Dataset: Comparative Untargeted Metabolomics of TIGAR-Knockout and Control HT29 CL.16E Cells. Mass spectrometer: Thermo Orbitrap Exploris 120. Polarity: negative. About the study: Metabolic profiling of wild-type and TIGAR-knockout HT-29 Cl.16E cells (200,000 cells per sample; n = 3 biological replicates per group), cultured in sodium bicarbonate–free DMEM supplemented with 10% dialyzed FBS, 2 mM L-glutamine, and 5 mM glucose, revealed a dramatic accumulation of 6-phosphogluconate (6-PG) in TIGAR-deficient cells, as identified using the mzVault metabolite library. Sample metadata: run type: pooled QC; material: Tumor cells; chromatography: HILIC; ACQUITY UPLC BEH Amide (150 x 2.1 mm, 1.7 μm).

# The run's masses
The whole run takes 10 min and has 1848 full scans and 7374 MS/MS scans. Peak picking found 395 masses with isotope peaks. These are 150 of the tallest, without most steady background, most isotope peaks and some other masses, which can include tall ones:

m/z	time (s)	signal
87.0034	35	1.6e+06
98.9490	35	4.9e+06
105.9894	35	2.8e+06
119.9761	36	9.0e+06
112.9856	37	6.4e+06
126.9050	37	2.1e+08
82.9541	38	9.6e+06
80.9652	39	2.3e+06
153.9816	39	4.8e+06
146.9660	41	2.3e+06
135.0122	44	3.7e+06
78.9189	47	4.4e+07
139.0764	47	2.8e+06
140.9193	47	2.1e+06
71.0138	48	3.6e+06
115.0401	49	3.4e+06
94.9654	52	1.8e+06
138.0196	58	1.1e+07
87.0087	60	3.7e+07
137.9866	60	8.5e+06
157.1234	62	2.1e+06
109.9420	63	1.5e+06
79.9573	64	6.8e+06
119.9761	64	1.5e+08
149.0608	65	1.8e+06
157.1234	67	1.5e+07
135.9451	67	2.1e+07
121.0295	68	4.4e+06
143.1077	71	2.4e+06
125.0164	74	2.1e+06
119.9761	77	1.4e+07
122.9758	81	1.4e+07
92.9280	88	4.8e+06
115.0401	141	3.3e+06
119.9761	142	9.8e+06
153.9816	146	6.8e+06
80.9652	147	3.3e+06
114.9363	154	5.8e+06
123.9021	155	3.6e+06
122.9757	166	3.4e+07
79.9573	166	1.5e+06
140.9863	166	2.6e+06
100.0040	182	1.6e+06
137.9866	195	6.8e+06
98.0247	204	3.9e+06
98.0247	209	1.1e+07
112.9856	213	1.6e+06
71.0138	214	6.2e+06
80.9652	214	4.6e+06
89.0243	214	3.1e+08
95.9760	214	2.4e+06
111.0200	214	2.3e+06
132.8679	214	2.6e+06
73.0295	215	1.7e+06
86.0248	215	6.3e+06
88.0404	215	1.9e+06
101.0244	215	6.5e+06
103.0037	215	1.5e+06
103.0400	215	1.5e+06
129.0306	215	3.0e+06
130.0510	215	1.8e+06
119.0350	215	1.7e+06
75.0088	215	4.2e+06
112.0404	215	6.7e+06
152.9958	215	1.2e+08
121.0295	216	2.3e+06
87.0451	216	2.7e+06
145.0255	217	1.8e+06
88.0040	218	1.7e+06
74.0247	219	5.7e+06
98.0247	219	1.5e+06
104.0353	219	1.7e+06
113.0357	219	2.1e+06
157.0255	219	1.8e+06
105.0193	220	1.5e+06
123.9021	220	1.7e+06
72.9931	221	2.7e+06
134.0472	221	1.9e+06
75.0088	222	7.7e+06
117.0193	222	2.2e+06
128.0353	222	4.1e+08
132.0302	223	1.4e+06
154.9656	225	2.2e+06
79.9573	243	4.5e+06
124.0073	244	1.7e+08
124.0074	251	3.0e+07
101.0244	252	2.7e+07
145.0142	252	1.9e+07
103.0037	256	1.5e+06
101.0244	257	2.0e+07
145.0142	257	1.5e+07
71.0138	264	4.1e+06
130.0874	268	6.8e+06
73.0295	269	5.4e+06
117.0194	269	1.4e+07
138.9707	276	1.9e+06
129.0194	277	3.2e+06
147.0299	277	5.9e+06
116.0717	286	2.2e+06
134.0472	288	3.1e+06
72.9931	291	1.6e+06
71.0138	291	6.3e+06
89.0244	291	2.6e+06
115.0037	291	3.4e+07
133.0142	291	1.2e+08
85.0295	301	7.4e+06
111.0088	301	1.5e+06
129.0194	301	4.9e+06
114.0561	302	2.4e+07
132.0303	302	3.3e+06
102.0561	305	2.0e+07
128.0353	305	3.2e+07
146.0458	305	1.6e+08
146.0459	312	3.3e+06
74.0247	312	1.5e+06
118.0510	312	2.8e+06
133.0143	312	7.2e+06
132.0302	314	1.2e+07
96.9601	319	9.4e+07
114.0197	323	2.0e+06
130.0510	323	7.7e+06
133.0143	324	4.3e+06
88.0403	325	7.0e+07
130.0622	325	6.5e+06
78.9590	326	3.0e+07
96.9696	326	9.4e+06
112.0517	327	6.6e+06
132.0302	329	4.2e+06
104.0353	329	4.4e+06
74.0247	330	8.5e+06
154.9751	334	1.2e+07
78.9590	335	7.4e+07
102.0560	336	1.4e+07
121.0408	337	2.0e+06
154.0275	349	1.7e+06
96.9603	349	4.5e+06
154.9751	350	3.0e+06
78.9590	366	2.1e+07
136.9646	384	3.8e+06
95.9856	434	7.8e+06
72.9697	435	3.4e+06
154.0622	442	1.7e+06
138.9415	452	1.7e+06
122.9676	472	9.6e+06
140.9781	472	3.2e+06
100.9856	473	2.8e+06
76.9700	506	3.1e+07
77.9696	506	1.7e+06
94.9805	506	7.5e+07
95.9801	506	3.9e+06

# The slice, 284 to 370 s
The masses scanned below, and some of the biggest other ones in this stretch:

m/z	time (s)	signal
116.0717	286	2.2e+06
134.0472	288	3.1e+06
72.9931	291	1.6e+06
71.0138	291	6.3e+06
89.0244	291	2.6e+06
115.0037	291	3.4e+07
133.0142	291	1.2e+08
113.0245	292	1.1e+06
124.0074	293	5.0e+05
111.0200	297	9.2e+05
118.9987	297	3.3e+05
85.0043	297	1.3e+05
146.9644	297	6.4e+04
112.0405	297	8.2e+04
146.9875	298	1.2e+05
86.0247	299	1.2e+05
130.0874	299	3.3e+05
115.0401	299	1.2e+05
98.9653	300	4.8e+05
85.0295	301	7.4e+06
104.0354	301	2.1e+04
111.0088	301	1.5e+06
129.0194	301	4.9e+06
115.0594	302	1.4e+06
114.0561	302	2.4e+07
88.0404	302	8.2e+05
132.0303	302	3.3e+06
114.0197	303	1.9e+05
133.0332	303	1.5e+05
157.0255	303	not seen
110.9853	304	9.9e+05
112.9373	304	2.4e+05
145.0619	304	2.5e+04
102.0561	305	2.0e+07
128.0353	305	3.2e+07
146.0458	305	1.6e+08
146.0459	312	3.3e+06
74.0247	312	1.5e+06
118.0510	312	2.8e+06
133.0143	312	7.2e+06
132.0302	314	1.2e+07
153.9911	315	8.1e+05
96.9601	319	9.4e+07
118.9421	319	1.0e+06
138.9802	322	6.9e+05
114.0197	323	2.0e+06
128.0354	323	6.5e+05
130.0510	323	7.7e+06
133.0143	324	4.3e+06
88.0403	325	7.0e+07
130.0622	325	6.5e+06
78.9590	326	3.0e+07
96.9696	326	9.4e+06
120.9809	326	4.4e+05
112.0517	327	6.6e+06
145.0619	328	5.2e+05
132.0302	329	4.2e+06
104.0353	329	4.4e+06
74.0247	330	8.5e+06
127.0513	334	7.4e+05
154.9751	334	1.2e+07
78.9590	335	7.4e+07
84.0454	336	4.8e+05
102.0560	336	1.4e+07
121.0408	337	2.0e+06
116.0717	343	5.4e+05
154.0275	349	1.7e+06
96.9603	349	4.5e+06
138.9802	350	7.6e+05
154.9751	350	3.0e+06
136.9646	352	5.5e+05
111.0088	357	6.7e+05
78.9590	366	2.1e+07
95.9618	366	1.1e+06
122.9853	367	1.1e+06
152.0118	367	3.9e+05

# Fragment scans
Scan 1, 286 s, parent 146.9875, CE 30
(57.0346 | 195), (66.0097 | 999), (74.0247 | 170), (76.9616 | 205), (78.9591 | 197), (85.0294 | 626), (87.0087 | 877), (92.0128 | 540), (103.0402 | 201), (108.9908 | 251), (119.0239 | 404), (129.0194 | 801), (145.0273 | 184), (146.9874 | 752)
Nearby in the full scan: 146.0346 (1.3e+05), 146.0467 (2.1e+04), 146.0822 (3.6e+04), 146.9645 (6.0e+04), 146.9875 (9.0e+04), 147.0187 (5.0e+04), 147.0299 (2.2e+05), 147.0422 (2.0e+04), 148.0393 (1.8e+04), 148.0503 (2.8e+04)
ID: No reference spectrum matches. No confident formula. Low-mass fragments fit 87.0087 C3H3O3-. The spectrum may be mixed.

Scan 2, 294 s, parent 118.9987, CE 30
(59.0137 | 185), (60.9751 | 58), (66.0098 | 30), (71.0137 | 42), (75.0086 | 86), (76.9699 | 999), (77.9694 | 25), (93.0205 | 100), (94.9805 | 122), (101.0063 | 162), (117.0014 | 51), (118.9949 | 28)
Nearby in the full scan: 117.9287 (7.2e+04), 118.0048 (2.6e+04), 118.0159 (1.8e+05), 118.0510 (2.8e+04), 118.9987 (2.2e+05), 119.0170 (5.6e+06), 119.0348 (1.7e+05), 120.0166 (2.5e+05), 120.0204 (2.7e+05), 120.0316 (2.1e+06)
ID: Tentative composition C3H3O5-. The spectrum may be mixed.

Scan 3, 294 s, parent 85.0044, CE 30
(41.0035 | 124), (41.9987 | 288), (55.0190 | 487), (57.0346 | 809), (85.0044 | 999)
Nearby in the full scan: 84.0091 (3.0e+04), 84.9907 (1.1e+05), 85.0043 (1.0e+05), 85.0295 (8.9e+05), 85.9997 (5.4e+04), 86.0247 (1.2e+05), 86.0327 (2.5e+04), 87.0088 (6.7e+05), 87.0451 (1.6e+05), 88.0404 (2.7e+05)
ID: Tentative composition C2HN2O2-. The spectrum may be mixed.

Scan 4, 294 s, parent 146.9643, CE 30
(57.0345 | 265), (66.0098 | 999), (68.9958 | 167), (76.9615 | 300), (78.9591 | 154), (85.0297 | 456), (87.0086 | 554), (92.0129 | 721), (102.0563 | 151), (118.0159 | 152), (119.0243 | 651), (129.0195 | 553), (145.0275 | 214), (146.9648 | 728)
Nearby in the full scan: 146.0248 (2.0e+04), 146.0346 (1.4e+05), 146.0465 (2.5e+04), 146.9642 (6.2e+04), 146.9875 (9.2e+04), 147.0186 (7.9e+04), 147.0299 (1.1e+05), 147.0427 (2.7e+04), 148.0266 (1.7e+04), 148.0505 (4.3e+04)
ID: Tentative composition C3HClF3O-. What was isolated is the M+2 isotope of that ion. The spectrum may be mixed.

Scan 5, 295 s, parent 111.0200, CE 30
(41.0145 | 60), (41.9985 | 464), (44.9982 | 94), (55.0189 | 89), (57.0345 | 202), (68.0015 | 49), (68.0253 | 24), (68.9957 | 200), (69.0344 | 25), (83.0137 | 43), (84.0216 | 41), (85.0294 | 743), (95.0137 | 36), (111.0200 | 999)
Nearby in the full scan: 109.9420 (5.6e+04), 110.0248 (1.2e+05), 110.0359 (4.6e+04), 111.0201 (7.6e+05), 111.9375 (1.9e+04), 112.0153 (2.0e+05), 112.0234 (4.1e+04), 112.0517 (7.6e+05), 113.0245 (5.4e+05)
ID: C4H3N2O2-; most likely C4H4N2O2 as [M-H]-. No structure assigned.

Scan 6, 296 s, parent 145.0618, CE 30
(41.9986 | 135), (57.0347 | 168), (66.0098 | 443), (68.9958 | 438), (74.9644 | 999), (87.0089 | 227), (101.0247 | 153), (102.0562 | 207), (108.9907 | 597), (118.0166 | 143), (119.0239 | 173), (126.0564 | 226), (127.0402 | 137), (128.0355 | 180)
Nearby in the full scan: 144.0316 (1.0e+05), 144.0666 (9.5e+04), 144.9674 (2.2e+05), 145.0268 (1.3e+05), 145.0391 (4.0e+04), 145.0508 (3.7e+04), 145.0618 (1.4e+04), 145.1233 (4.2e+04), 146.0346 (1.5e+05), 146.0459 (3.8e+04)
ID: Composition C5H9N2O3-; not identified further. The spectrum may be mixed.

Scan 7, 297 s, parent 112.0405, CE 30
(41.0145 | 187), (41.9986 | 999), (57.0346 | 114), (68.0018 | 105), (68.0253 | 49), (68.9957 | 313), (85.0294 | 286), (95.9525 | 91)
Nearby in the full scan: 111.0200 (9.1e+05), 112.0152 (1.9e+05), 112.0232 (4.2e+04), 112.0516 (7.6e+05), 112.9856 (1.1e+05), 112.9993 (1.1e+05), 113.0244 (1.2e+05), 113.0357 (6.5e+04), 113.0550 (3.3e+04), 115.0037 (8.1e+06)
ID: Composition C5H6NO2-; not identified further.
Peak formulas, by exact mass:
  41.9986 CNO- (C4H6O lost)
  57.0346 C3H5O- (C2HNO lost)
  85.0294 C4H5O2- (HCN lost)

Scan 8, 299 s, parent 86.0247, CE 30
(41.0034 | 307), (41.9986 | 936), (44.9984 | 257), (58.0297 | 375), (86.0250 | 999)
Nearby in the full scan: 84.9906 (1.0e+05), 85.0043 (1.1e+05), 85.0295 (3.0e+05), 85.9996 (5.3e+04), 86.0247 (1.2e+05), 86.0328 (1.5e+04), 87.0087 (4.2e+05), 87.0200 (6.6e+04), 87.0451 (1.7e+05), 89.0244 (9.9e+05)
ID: Composition C3H4NO2-; not identified further.
Peak formulas, by exact mass:
  41.0034 C2HO- (CH3NO lost)
  41.9986 CNO- (C2H4O lost)
  44.9984 CHO2- (C2H3N lost)
  58.0297 C2H4NO- (CO lost)
  86.0250 precursor

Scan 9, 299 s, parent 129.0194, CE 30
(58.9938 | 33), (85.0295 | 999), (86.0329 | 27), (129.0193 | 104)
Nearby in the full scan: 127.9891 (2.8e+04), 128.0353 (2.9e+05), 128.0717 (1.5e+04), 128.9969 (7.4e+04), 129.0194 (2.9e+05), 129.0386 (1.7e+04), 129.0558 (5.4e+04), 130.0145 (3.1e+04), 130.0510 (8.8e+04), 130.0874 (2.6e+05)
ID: C5H5O4-; most likely C5H6O4 as [M-H]-. No structure assigned.
Ranked candidates for C5H6O4 [M-H]-:
  Itaconic acid, C=C(CC(=O)O)C(=O)O (0.23)
  O=C1CCC(C(=O)O)O1 (0.07)
  3-hydroxy-4-oxopent-2-enoic acid, CC(=O)C(O)=CC(=O)O (0.07)
  not listed (0.63)
Peak formulas, by exact mass:
  85.0295 C4H5O2- (CO2 lost)
  129.0193 precursor

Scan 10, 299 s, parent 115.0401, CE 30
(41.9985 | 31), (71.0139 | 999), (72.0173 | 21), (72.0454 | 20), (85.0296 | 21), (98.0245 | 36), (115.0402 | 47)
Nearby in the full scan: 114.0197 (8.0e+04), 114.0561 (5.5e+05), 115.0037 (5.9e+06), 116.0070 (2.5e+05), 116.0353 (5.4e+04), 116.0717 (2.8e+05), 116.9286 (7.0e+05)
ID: C5H7O3-; most likely C5H8O3 as [M-H]-. No structure assigned.
Ranked candidates for C5H8O3 [M-H]-:
  3-ethenoxypropanoic acid, C=COCCC(=O)O (0.04)
  3-hydroxycyclobutane-1-carboxylic acid, O=C(O)C1CC(O)C1 (0.04)
  4-methyloxetane-2-carboxylic acid, CC1CC(C(=O)O)O1 (0.04)
  3-hydroxy-2-methylidenebutanoic acid, C=C(C(=O)O)C(C)O (0.03)
  not listed (0.85)
Peak formulas, by exact mass:
  71.0139 C3H3O2- (C2H4O lost)
  115.0402 precursor

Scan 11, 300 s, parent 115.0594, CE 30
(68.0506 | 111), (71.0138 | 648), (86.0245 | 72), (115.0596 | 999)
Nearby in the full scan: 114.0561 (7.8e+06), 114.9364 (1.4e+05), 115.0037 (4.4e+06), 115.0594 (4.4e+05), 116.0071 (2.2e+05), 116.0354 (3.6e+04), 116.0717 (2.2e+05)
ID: C5H8NO2-; most likely C5H9NO2 as [M-H]-. No structure assigned. What was isolated is the M+1 isotope of that ion. The spectrum may be mixed.

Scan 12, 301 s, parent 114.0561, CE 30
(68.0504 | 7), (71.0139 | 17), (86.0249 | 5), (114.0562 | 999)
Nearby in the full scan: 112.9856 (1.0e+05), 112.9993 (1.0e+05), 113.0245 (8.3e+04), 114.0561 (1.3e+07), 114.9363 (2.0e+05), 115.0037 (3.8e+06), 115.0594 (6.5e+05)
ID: Composition C5H8NO2-; not identified further.
Peak formulas, by exact mass:
  68.0504 C4H6N- (CH2O2 lost)
  71.0139 C3H3O2- (C2H5N lost)
  86.0249 C3H4NO2- (C2H4 lost)
  114.0562 precursor

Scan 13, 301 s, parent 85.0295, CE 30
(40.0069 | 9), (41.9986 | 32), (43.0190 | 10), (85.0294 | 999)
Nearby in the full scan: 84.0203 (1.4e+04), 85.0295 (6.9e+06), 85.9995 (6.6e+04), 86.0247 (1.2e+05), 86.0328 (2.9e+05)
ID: Tentative composition C4H5O2-.

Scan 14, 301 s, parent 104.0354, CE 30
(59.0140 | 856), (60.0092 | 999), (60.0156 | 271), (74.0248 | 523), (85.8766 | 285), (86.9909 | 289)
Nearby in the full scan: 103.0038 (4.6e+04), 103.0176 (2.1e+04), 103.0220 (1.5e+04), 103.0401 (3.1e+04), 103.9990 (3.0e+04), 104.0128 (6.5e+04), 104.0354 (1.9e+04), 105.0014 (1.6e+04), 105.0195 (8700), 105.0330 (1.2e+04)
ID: C3H6NO3-; most likely C3H7NO3 as [M-H]-. No structure assigned.
Ranked candidates for C3H7NO3 [M-H]-:
  2-nitro-1-propanol, CC(CO)[N+](=O)[O-] (0.14)
  SERINE, NC(CO)C(=O)O (0.10)
  3-Nitropropanol, O=[N+]([O-])CCCO (0.03)
  N,N-bis(hydroxymethyl)formamide, O=CN(CO)CO (0.03)
  not listed (0.70)
Peak formulas, by exact mass:
  59.0140 C2H3O2- (CH3NO lost)
  60.0092 CH2NO2- (C2H4O lost)
  74.0248 C2H4NO2- (CH2O lost)

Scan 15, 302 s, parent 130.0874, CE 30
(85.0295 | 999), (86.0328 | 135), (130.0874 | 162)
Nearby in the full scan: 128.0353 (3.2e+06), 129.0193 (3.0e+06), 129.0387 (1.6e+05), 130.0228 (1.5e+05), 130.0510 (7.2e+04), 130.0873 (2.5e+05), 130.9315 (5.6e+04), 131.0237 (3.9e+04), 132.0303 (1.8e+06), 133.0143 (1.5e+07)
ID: Composition C6H12NO2-; not identified further.
Peak formulas, by exact mass:
  85.0295 C4H5O2- (C2H7N lost)
  130.0874 precursor

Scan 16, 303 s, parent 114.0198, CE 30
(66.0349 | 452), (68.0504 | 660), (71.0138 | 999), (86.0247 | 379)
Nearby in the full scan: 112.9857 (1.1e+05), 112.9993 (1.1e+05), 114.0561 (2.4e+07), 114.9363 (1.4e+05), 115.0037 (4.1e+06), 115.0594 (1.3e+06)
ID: C4H4NO3-; most likely C4H5NO3 as [M-H]-. No structure assigned. The spectrum may be mixed.
Ranked candidates for C4H5NO3 [M-H]-:
  N-Hydroxysuccinimide, O=C1CCC(=O)N1O (0.25)
  4-methyl-1,3-oxazolidine-2,5-dione, CC1NC(=O)OC1=O (0.08)
  4-oxoazetidine-2-carboxylic acid, O=C1CC(C(=O)O)N1 (0.05)
  3-hydroxy-3-methylazetidine-2,4-dione, CC1(O)C(=O)NC1=O (0.03)
  not listed (0.59)
Peak formulas, by exact mass:
  71.0138 C3H3O2- (HNCO lost)
  86.0247 C3H4NO2- (CO lost)

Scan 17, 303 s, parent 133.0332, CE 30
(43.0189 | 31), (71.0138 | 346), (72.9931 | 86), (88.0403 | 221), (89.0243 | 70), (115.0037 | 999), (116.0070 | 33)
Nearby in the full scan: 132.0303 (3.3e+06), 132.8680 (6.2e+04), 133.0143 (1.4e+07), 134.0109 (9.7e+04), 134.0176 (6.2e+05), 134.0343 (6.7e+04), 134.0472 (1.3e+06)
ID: Tentative composition C4H6NO4-. What was isolated is the M+1 isotope of that ion. The spectrum may be mixed.

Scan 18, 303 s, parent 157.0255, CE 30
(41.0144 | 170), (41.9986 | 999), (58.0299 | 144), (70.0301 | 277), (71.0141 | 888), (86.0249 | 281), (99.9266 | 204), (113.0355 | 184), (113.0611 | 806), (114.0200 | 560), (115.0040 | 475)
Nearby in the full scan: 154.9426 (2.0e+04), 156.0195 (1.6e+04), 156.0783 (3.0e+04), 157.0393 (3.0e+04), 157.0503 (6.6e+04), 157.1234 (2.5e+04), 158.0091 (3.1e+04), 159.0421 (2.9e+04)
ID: C5H5N2O4-; most likely C5H6N2O4 as [M-H]-. No structure assigned.
Ranked candidates for C5H6N2O4 [M-H]-:
  N#CNC(CC(=O)O)C(=O)O (in silico) (0.14)
  5-carboxymethylhydantoin, O=C(O)CC1NC(=O)NC1=O (0.05)
  Dihydroorotic acid, O=C(O)C1CC(O)=NC(O)=N1 (0.03)
  not listed (0.78)
Peak formulas, by exact mass:
  41.9986 CNO- (C4H5NO3 lost)
  58.0299 C2H4NO- (C3HNO3 lost)
  70.0301 C3H4NO- (C2HNO3 lost)
  71.0141 C3H3O2- (C2H2N2O2 lost)
  86.0249 C3H4NO2- (C2HNO2 lost)
  113.0355 C4H5N2O2- (CO2 lost)
  114.0200 C4H4NO3- (HNCO lost)
  115.0040 C4H3O4- (CH2N2 lost)

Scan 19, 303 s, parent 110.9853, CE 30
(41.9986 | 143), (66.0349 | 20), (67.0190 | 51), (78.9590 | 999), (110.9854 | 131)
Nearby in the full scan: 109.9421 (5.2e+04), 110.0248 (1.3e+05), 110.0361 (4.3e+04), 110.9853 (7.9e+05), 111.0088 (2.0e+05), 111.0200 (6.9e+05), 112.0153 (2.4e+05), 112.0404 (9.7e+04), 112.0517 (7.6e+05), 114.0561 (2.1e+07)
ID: [M-H]- of CH5O4P, probably Methyl dihydrogen phosphate, COP(=O)(O)O. Likely class: Organic phosphoric acids and derivatives. The spectrum may be mixed.
Ranked candidates for CH5O4P [M-H]-:
  Methyl dihydrogen phosphate, COP(=O)(O)O (0.80)
  not listed (0.20)
Peak formulas, by exact mass:
  78.9590 O3P- metaphosphate
  110.9854 precursor

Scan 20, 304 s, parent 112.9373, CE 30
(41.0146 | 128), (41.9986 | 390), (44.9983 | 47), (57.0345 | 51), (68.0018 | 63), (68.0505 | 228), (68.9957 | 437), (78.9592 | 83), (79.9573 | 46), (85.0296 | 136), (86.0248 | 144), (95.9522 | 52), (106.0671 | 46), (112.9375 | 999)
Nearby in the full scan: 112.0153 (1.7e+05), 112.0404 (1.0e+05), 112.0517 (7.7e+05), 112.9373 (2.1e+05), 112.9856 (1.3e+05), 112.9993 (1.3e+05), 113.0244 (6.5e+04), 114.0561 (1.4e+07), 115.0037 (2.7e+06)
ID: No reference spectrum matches. No confident formula. The spectrum may be mixed.

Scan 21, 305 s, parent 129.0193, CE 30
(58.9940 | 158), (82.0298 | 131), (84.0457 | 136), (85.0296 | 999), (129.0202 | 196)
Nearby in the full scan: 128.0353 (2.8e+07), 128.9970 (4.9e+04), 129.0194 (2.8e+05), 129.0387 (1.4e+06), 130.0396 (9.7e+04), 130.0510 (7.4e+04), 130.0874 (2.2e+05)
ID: C5H5O4-; most likely C5H6O4 as [M-H]-. No structure assigned.
Ranked candidates for C5H6O4 [M-H]-:
  Itaconic acid, C=C(CC(=O)O)C(=O)O (0.26)
  Citraconic acid, CC(=CC(=O)O)C(=O)O (0.08)
  not listed (0.66)
Peak formulas, by exact mass:
  85.0296 C4H5O2- (CO2 lost)
  129.0202 precursor

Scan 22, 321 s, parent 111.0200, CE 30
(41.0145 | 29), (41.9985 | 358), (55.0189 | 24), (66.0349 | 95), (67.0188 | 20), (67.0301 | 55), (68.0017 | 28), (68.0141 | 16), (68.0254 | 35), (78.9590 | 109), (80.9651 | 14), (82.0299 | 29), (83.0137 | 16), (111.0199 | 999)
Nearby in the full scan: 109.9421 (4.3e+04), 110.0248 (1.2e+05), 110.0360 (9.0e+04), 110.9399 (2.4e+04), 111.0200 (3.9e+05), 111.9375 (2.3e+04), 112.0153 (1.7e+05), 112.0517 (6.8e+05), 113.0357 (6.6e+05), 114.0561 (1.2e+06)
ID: C4H3N2O2-; most likely C4H4N2O2 as [M-H]-. No structure assigned.
Ranked candidates for C4H4N2O2 [M-H]-:
  Uracil, O=c1cc[nH]c(=O)[nH]1 (0.10)
  5-methylimidazole-2,4-dione, CC1=NC(=O)NC1=O (0.06)
  not listed (0.84)
Peak formulas, by exact mass:
  41.9985 CNO- (C3H3NO lost)
  55.0189 C3H3O- (CN2O lost)
  67.0301 C3H3N2- (CO2 lost)
  68.0141 C3H2NO- (HNCO lost)
  111.0199 precursor

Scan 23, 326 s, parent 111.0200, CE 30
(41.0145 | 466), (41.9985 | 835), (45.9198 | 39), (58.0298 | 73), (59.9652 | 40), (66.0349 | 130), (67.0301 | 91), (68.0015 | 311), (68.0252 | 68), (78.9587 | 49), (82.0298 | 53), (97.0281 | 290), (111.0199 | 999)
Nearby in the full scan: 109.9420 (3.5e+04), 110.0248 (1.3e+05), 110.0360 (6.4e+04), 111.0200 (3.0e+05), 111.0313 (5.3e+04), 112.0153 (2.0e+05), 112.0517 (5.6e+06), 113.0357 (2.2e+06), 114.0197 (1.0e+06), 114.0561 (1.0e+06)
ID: C4H3N2O2-; most likely C4H4N2O2 as [M-H]-. No structure assigned.
Ranked candidates for C4H4N2O2 [M-H]-:
  Uracil, O=c1cc[nH]c(=O)[nH]1 (0.11)
  5-methylimidazole-2,4-dione, CC1=NC(=O)NC1=O (0.08)
  not listed (0.81)
Peak formulas, by exact mass:
  41.9985 CNO- (C3H3NO lost)
  67.0301 C3H3N2- (CO2 lost)
  68.0015 C2N2O-•
  111.0199 precursor

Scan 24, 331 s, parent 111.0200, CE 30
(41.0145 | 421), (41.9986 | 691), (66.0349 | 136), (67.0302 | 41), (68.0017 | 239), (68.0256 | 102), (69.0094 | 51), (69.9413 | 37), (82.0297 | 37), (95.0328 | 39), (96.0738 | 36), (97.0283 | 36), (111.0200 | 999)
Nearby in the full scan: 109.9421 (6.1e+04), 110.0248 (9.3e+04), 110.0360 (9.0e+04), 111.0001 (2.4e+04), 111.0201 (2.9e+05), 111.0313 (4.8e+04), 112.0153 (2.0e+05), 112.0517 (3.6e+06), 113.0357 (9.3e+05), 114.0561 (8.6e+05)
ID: C4H3N2O2-; most likely C4H4N2O2 as [M-H]-. No structure assigned.
Ranked candidates for C4H4N2O2 [M-H]-:
  Uracil, O=c1cc[nH]c(=O)[nH]1 (0.23)
  5-methylimidazole-2,4-dione, CC1=NC(=O)NC1=O (0.08)
  not listed (0.69)
Peak formulas, by exact mass:
  41.9986 CNO- (C3H3NO lost)
  67.0302 C3H3N2- (CO2 lost)
  68.0017 C2N2O-•
  69.0094 C2HN2O- (C2H2O lost)
  111.0200 precursor

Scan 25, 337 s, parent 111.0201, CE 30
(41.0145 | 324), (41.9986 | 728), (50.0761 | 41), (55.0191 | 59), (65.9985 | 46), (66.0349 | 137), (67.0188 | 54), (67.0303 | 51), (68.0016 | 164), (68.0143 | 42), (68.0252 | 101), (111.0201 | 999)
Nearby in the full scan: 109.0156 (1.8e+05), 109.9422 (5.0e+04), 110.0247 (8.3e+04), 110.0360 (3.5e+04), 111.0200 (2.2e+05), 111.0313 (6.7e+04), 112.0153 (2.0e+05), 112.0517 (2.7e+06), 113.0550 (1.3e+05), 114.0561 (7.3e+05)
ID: C4H3N2O2-; most likely C4H4N2O2 as [M-H]-. No structure assigned.
Ranked candidates for C4H4N2O2 [M-H]-:
  Uracil, O=c1cc[nH]c(=O)[nH]1 (0.23)
  5-methylimidazole-2,4-dione, CC1=NC(=O)NC1=O (0.08)
  not listed (0.69)
Peak formulas, by exact mass:
  41.9986 CNO- (C3H3NO lost)
  55.0191 C3H3O- (CN2O lost)
  65.9985 C3NO- (CH3NO lost)
  67.0303 C3H3N2- (CO2 lost)
  68.0016 C2N2O-•
  68.0143 C3H2NO- (HNCO lost)
  111.0201 precursor

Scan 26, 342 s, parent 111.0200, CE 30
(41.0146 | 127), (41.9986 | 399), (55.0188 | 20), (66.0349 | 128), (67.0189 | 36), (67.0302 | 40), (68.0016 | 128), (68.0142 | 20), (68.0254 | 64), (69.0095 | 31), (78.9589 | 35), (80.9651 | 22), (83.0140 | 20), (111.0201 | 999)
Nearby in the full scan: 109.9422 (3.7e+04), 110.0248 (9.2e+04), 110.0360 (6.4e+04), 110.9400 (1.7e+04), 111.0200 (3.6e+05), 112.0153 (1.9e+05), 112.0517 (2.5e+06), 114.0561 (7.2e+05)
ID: C4H3N2O2-; most likely C4H4N2O2 as [M-H]-. No structure assigned.
Ranked candidates for C4H4N2O2 [M-H]-:
  Uracil, O=c1cc[nH]c(=O)[nH]1 (0.23)
  5-methylimidazole-2,4-dione, CC1=NC(=O)NC1=O (0.08)
  not listed (0.69)
Peak formulas, by exact mass:
  41.9986 CNO- (C3H3NO lost)
  55.0188 C3H3O- (CN2O lost)
  67.0302 C3H3N2- (CO2 lost)
  68.0016 C2N2O-•
  68.0142 C3H2NO- (HNCO lost)
  69.0095 C2HN2O- (C2H2O lost)
  111.0201 precursor

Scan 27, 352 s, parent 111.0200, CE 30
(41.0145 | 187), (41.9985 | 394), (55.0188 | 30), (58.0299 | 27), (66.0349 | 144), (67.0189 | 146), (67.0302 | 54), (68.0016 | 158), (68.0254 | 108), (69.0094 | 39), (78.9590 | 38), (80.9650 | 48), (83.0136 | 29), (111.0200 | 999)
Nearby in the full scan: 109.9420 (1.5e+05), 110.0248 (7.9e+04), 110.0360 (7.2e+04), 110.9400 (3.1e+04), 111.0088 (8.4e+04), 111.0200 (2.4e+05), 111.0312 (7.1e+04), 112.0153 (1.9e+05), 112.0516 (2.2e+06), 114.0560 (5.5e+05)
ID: C4H3N2O2-; most likely C4H4N2O2 as [M-H]-. No structure assigned.
Ranked candidates for C4H4N2O2 [M-H]-:
  Uracil, O=c1cc[nH]c(=O)[nH]1 (0.23)
  5-methylimidazole-2,4-dione, CC1=NC(=O)NC1=O (0.08)
  not listed (0.69)
Peak formulas, by exact mass:
  41.9985 CNO- (C3H3NO lost)
  55.0188 C3H3O- (CN2O lost)
  67.0302 C3H3N2- (CO2 lost)
  68.0016 C2N2O-•
  69.0094 C2HN2O- (C2H2O lost)
  111.0200 precursor

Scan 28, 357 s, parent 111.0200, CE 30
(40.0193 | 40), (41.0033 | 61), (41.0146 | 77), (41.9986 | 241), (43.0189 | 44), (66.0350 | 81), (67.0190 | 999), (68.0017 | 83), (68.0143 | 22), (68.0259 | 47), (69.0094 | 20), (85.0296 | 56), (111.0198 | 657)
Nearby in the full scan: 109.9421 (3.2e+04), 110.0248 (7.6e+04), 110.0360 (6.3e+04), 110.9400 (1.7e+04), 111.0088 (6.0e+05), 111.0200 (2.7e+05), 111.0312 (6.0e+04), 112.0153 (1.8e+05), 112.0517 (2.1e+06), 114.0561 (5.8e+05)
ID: C4H3N2O2-; most likely C4H4N2O2 as [M-H]-. No structure assigned. The spectrum may be mixed.

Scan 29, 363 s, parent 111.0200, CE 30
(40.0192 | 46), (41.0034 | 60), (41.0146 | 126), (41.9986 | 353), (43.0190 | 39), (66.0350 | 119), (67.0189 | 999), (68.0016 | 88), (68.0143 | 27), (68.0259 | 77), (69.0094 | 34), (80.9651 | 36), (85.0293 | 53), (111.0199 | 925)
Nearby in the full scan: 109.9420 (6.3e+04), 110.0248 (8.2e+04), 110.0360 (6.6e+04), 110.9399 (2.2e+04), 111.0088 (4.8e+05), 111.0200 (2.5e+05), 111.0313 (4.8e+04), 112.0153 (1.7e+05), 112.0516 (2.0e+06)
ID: C4H3N2O2-; most likely C4H4N2O2 as [M-H]-. No structure assigned. The spectrum may be mixed.

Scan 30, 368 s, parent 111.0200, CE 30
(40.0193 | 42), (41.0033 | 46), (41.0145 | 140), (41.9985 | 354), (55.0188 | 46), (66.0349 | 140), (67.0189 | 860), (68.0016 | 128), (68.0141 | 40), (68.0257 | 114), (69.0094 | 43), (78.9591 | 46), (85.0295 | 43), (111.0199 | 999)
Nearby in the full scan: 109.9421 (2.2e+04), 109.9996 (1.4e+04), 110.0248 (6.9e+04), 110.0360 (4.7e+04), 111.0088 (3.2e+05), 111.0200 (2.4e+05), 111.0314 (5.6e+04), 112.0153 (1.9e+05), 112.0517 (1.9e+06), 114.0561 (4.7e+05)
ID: C4H3N2O2-; most likely C4H4N2O2 as [M-H]-. No structure assigned. The spectrum may be mixed.

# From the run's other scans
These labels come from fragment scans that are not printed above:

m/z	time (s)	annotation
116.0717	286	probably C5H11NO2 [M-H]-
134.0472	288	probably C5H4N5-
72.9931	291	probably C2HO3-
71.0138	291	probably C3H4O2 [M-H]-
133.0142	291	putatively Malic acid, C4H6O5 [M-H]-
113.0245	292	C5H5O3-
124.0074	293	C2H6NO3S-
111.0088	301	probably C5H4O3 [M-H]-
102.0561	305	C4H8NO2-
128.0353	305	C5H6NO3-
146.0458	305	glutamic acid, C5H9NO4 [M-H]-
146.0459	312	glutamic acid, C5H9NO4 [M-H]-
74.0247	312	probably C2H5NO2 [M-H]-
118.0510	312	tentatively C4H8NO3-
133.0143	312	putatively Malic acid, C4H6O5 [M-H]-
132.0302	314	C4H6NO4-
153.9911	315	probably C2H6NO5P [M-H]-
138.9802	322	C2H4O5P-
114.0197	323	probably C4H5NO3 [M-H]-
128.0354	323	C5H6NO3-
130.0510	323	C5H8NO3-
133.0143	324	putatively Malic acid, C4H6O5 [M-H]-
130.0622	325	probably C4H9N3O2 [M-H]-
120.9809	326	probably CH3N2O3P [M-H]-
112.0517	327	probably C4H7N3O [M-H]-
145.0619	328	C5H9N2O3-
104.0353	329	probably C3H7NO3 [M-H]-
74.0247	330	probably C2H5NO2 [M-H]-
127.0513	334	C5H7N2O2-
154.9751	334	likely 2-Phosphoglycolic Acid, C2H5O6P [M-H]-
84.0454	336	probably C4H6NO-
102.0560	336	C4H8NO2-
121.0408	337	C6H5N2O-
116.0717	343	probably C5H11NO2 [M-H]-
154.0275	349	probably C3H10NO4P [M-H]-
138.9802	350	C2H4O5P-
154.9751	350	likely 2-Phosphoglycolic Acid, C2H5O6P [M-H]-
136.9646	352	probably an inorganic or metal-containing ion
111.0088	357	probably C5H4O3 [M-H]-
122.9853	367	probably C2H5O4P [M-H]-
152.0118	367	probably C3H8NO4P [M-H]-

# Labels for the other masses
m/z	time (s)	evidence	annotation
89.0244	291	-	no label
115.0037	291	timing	probably [M-H-H2O]- of the molecule that gives 133.0142 (putatively Malic acid)
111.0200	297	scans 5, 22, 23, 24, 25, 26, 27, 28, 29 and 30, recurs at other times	probably C4H4N2O2 [M-H]- (perhaps background, or a peak's tail)
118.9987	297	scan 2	tentatively C3H3O5- (the spectrum may be mixed)
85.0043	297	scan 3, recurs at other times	tentatively C2HN2O2- (the spectrum may be mixed) (perhaps background, or a peak's tail)
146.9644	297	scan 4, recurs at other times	perhaps an isotope peak of C3HClF3O- (perhaps background, or a peak's tail)
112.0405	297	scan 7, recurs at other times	C5H6NO2- (perhaps background, or a peak's tail)
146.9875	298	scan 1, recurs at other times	no label (perhaps background, or a peak's tail)
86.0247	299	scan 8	C3H4NO2-
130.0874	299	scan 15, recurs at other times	C6H12NO2- (perhaps background, or a peak's tail)
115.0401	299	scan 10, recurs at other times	probably C5H8O3 [M-H]- (perhaps background, or a peak's tail)
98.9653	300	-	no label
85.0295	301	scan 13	tentatively C4H5O2-
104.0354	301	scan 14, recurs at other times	probably C3H7NO3 [M-H]- (perhaps background, or a peak's tail)
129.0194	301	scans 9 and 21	probably C5H6O4 [M-H]-
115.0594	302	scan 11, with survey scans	probably an isotope peak of 114.0561
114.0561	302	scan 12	C5H8NO2-
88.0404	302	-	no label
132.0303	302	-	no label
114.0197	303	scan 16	probably C4H5NO3 [M-H]- (the spectrum may be mixed)
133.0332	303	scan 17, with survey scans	probably an isotope peak of 132.0303
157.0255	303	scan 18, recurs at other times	probably C5H6N2O4 [M-H]- (not in the survey scan, so doubtful) (perhaps background, or a peak's tail)
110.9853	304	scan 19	likely Methyl dihydrogen phosphate, CH5O4P [M-H]- (the spectrum may be mixed)
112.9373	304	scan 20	no label
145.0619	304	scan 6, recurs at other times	probably C5H9N2O3- (the spectrum may be mixed) (perhaps background, or a peak's tail)
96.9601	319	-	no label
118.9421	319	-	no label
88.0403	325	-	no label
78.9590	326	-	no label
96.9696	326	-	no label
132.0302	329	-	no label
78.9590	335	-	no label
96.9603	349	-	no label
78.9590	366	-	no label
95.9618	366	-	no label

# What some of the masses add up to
- At 291 s, 2 masses probably come from one molecule, putatively Malic acid (C4H6O5): 133.0142 [M-H]- and 115.0037 [M-H-H2O]-.